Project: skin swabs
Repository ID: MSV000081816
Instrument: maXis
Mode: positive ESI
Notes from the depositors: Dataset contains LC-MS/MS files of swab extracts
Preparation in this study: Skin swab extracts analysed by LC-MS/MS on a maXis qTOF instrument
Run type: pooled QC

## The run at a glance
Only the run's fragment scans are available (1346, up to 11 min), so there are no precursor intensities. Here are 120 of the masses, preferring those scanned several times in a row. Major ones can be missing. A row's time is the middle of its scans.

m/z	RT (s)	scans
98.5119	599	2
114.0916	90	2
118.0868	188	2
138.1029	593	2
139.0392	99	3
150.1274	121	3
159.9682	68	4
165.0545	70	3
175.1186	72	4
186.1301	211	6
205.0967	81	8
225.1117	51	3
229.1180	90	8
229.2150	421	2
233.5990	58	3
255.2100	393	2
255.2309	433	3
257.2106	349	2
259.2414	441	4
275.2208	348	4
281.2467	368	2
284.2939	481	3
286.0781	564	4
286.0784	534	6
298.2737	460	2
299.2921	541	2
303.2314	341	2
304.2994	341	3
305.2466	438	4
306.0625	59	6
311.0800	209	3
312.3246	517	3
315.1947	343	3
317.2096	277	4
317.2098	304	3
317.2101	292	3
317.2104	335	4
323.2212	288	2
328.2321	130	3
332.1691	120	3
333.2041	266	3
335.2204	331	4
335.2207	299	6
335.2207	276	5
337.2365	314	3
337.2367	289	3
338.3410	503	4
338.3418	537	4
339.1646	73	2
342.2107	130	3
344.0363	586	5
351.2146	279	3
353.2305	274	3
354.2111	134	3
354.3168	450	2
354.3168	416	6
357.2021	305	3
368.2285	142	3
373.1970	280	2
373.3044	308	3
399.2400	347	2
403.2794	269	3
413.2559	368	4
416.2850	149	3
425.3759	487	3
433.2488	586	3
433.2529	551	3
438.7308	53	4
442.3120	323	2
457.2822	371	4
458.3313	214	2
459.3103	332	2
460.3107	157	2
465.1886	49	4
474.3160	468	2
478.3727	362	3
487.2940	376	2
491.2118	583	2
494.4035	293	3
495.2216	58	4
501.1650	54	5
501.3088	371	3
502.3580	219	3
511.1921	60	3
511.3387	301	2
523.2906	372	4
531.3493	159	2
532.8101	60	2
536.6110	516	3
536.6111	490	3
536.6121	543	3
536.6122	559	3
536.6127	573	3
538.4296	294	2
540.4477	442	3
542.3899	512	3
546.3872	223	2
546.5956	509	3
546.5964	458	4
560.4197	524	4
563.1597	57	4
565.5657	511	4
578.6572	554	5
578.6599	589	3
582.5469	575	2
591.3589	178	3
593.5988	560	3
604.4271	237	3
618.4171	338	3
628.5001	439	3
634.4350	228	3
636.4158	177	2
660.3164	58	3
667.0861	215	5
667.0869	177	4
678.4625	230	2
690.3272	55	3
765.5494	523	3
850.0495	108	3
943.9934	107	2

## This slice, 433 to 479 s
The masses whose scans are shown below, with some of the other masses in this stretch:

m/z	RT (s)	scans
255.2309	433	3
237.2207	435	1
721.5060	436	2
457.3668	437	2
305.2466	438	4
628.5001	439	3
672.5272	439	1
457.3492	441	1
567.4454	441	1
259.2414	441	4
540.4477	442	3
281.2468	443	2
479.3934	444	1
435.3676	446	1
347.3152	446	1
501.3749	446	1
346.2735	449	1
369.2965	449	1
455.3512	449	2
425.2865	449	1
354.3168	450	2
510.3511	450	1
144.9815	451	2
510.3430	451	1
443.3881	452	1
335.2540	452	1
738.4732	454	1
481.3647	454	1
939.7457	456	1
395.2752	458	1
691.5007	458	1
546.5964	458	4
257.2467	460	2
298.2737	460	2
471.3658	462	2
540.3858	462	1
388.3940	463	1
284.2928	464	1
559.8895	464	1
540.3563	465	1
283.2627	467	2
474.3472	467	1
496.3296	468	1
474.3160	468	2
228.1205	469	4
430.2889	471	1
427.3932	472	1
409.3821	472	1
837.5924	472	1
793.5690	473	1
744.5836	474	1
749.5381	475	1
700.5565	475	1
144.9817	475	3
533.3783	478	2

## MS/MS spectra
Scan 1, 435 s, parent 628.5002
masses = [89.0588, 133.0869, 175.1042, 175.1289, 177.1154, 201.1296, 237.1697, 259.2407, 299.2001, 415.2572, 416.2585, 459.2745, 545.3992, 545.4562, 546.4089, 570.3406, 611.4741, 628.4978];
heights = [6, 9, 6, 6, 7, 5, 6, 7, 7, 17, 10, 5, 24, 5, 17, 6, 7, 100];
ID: Best ion formula, uncertain: C32H70NO10+. This scan alone may not settle the call.

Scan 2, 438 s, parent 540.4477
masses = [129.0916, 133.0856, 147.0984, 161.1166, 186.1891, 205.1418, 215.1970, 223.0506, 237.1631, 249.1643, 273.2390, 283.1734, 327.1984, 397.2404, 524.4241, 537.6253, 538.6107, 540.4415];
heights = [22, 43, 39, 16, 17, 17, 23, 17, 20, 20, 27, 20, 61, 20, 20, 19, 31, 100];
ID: Best ion formula, uncertain: C28H62NO8+. This scan alone may not settle the call.

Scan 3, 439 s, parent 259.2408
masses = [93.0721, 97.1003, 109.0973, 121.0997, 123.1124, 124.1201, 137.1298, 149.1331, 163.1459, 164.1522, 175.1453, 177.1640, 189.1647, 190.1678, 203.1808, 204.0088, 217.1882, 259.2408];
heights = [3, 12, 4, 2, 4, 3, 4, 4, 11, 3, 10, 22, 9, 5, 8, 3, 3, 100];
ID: The ion is C19H31+. This scan alone may not settle the call. (p = 0.98).
Chance of each structure:
- 5alpha-Androstan-3beta-ol, CC12CCCC1C1CCC3CC(O)CCC3(C)C1CC2 as [M+H-H2O]+ 8%
- CCCC=CC=C(C)C=CC1=C(C)CCCC1(C)C as [M+H]+ 5%
- something else 87%
Annotated peaks:
- 97.1003: C7H13+ loss of C12H18
- 121.0997: C9H13+ loss of C10H18
- 149.1331: C11H17+ loss of C8H14
- 177.1640: C13H21+ loss of C6H10
- 189.1647: C14H21+ loss of C5H10
- 203.1808: C15H23+ loss of C4H8
- 259.2408: C19H31+ (precursor)

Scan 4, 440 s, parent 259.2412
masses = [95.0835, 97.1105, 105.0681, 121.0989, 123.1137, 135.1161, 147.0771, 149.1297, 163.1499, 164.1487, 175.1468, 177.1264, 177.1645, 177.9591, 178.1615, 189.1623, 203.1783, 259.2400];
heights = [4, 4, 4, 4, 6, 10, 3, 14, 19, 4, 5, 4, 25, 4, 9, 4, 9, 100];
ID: The ion is C19H31+. This scan alone may not settle the call.

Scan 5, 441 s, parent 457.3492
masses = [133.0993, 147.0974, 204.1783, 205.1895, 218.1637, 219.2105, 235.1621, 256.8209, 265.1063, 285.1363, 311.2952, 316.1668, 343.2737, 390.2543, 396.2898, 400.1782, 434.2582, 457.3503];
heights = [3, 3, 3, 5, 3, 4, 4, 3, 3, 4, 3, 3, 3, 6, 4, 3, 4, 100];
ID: The ion is C24H50NaO6+. Another ion of the same compound would help confirm this.

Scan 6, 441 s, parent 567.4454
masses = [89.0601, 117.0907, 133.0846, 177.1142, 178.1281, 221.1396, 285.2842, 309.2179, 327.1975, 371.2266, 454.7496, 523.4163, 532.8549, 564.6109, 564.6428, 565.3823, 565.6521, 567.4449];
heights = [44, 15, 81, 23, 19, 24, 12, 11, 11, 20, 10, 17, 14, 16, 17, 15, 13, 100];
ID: Best ion formula, uncertain: C30H63O9+. (p = 0.59).
Chance of each structure for C30H62O9 [M+H]+:
- CCCCCCCCCCCCCCOCCOCCOCCOCCOCCOCCOCCOCCO 38%
- CC(C)(C)OCCCCCCCCCCCCOCCOCCOCCOCCOCCOCCOCCO 3%
- something else 59%
Annotated peaks:
- 89.0601: C4H9O2+
- 117.0907: C6H13O2+
- 133.0846: C6H13O3+
- 221.1396: C10H21O5+
- 309.2179: C22H29O+
- 327.1975: C14H31O8+
- 371.2266: C16H35O9+ loss of C14H28
- 523.4163: C28H59O8+ loss of C2H4O
- 567.4449: C30H63O9+ (precursor)

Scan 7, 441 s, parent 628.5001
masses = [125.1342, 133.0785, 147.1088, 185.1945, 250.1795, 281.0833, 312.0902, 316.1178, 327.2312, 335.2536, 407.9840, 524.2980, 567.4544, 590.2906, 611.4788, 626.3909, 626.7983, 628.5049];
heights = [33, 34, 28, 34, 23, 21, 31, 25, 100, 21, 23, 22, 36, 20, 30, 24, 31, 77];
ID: Best ion formula, uncertain: C32H70NO10+. This scan alone may not settle the call.

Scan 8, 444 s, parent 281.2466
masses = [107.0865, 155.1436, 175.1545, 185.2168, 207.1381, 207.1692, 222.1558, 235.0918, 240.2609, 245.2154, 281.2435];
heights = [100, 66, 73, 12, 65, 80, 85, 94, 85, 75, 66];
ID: Best ion formula, uncertain: C18H33O2+. Some main peaks are unassigned, so the spectrum may be mixed.

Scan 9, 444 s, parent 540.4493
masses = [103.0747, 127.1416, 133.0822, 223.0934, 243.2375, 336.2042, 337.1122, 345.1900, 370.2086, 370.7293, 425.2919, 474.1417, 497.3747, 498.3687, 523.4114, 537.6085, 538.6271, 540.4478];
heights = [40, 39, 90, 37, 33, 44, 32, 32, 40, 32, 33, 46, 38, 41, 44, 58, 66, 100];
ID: Best ion formula, uncertain: C28H62NO8+. This scan alone may not settle the call. Some main peaks are unassigned, so the spectrum may be mixed.

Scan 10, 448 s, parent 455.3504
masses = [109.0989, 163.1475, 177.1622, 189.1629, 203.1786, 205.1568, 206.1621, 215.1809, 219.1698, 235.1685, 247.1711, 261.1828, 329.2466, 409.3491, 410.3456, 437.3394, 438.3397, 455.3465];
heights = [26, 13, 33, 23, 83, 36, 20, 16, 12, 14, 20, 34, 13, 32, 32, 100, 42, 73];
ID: The ion is C30H47O3+. (p = 0.99).
Annotated peaks:
- 163.1475: C12H19+
- 177.1622: C13H21+
- 189.1629: C14H21+
- 203.1786: C15H23+
- 205.1568: C14H21O+
- 215.1809: C16H23+
- 235.1685: C15H23O2+
- 247.1711: C16H23O2+
- 261.1828: C17H25O2+ loss of C13H22O
- 329.2466: C22H33O2+ loss of C8H14O
- 409.3491: C29H45O+ loss of CH2O2
- 437.3394: C30H45O2+ loss of H2O
- 455.3465: C30H47O3+ (precursor)

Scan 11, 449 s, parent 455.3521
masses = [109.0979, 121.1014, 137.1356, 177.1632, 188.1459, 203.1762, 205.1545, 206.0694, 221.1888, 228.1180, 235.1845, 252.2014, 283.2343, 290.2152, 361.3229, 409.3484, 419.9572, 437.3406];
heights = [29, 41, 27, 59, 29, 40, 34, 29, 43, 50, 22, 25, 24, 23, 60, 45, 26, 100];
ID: Neutral losses: H2O to 437.3406, CH2O2 to 409.3484.

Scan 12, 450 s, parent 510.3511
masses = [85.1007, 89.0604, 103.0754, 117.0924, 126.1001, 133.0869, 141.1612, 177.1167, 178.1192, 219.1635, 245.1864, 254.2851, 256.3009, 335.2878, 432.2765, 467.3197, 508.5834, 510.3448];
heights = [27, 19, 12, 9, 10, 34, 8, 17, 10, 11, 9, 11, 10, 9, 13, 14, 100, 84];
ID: Fragments with one fitting formula: 89.0604 C4H9O2+, 85.1007 C6H13+. Commonly read as 89.0604 (polyethylene glycol unit), though other structures fit.

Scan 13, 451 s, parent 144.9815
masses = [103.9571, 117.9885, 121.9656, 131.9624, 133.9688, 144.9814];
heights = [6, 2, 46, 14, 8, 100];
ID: Best ion formula, uncertain: C5H2N2NaS+. This scan alone may not settle the call.

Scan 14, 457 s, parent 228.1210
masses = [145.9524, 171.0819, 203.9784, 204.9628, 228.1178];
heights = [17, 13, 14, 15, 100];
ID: The ion is C9H19NNaO4+. Another ion of the same compound would help confirm this.

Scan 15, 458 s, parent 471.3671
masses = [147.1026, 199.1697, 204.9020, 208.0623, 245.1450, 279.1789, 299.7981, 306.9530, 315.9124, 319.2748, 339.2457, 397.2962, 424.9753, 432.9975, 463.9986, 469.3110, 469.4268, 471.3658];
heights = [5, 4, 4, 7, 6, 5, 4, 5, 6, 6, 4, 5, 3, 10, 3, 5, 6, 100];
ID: Best ion formula, uncertain: C25H52NaO6+. Another ion of the same compound would help confirm this.

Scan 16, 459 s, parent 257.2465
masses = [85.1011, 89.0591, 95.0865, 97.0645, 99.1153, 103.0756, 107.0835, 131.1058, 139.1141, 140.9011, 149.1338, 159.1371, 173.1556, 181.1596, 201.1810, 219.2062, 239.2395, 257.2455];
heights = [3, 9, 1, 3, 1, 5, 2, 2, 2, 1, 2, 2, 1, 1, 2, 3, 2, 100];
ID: The ion is C16H33O2+. (p = 1.00). Likely class: Fatty Acyls.
Chance of each structure for C16H32O2 [M+H]+:
- Methyl pentadecanoate, CCCCCCCCCCCCCCC(=O)OC 46%
- Palmitic acid, CCCCCCCCCCCCCCCC(=O)O 3%
- something else 51%
Annotated peaks:
- 85.1011: C6H13+ loss of C10H20O2
- 95.0865: C7H11+
- 97.0645: C6H9O+
- 99.1153: C7H15+ loss of C9H18O2
- 103.0756: C5H11O2+ loss of C11H22
- 107.0835: C8H11+
- 131.1058: C7H15O2+ loss of C9H18
- 159.1371: C9H19O2+ loss of C7H14
- 257.2455: C16H33O2+ (precursor)

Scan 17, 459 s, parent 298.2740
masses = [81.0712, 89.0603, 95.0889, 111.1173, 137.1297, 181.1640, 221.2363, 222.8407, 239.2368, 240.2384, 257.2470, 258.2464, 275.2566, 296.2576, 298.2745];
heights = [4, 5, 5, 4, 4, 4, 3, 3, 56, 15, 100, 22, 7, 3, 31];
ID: The ion is C18H36NO2+. (p = 0.95).
Annotated peaks:
- 111.1173: C8H15+ loss of C10H21NO2
- 239.2368: C16H31O+ loss of C2H5NO
- 257.2470: C16H33O2+ loss of C2H3N
- 298.2745: C18H36NO2+ (precursor)

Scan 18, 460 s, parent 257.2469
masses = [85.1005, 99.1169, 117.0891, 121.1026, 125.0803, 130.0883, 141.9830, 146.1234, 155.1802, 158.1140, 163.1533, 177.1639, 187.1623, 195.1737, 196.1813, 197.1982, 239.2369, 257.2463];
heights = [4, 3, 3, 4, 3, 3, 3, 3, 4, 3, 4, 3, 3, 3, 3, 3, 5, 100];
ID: Best ion formula, uncertain: C16H33O2+. (p = 0.87).
Chance of each structure for C16H32O2 [M+H]+:
- Methyl pentadecanoate, CCCCCCCCCCCCCCC(=O)OC 21%
- Tetradecyl acetate, CCCCCCCCCCCCCCOC(C)=O 10%
- methyl (2r,4r,6r,8r)-2,4,6,8-tetramethylundecanoate, CCCC(C)CC(C)CC(C)CC(C)C(=O)OC 9%
- something else 60%
Annotated peaks:
- 85.1005: C6H13+ loss of C10H20O2
- 99.1169: C7H15+ loss of C9H18O2
- 117.0891: C6H13O2+ loss of C10H20
- 121.1026: C9H13+
- 155.1802: C11H23+ loss of C5H10O2
- 177.1639: C13H21+
- 195.1737: C13H23O+
- 239.2369: C16H31O+ loss of H2O
- 257.2463: C16H33O2+ (precursor)

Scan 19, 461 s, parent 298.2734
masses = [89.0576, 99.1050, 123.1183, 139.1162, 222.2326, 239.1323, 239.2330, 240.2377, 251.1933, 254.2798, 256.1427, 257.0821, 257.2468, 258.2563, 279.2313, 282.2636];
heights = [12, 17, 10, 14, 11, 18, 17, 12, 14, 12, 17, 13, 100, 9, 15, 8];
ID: Best ion formula, uncertain: C18H36NO2+.

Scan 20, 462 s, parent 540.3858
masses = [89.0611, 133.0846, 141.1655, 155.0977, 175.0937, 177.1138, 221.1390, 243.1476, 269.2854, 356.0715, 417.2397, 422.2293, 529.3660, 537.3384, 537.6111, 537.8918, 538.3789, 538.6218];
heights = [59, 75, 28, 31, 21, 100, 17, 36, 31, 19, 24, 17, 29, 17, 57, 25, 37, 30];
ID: Fragments with one fitting formula: 141.1655 C10H21+, 89.0611 C4H9O2+. Commonly read as 89.0611 (polyethylene glycol unit), though other structures fit. Tentative formulas, best first: C30H54NO7+ 0.12.

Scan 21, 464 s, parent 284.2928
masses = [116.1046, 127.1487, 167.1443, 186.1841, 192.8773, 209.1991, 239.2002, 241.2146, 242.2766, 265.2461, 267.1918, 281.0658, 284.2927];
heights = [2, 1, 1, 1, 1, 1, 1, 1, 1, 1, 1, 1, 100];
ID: Best ion formula, uncertain: C18H38NO+. This scan alone may not settle the call.

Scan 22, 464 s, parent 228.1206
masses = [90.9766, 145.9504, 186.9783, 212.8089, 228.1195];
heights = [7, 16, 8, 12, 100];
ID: The ion is C9H19NNaO4+. Another ion of the same compound would help confirm this.

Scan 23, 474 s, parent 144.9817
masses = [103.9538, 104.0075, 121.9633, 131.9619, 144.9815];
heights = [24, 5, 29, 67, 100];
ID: Probably not a sample metabolite as such: iron adduct ion, FeC3H7NO2+. (p = 0.95)

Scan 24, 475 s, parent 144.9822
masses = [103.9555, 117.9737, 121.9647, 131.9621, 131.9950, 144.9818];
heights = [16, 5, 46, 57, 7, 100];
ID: Probably not a sample metabolite as such: iron adduct ion, FeC3H7NO2+. (p = 0.95)

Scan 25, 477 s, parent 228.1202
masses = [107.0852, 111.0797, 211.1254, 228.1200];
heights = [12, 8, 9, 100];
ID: [M+Na]+ of C9H19NO4; best candidate, uncertain: Dexpanthenol, CC(C)(CO)C(O)C(=O)NCCCO. Another ion of the same compound would help confirm this. (p = 0.57).
Annotated peaks:
- 107.0852: C8H11+
- 228.1200: C9H19NNaO4+ (precursor)

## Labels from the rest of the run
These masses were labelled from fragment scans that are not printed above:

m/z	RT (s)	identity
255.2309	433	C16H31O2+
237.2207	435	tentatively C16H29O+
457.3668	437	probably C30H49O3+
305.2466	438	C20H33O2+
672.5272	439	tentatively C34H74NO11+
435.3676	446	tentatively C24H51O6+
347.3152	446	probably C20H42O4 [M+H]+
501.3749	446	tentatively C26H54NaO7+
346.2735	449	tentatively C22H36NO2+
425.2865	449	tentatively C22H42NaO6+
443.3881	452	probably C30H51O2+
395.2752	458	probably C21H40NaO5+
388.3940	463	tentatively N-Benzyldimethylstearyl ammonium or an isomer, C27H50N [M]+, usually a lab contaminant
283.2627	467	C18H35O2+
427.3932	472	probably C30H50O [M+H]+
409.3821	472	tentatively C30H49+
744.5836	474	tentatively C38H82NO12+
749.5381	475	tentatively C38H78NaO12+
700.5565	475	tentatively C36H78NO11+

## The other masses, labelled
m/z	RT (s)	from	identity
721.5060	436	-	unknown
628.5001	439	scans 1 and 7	tentatively C32H70NO10+
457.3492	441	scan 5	probably C24H50NaO6+
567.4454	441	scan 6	tentatively C30H63O9+
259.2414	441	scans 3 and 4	probably C19H31+
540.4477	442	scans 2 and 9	tentatively C28H62NO8+
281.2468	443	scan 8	tentatively C18H33O2+ (the spectrum may be mixed)
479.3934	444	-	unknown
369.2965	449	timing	probably [M+Na]+ of the molecule that gives 347.3152 (C20H42O4)
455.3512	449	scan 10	C30H47O3+
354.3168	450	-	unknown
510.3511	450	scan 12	unknown
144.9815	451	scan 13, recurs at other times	tentatively C5H2N2NaS+ (perhaps background, or a peak's tail)
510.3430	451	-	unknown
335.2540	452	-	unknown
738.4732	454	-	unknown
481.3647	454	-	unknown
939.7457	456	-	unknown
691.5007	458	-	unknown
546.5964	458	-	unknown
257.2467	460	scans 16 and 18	C16H33O2+
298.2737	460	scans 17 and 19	C18H36NO2+
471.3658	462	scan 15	tentatively C25H52NaO6+
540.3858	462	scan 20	unknown
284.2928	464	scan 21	tentatively C18H38NO+
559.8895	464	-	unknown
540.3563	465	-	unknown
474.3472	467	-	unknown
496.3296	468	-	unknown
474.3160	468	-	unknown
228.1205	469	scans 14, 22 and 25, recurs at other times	tentatively Dexpanthenol, C9H19NO4 [M+Na]+ (perhaps background, or a peak's tail)
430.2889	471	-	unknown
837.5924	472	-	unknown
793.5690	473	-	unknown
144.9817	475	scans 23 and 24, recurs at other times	probably an iron adduct ion (perhaps background, or a peak's tail)
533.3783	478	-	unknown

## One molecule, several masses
- At 446 s, 2 masses probably come from one molecule, C20H42O4: 347.3152 [M+H]+ and 369.2965 [M+Na]+.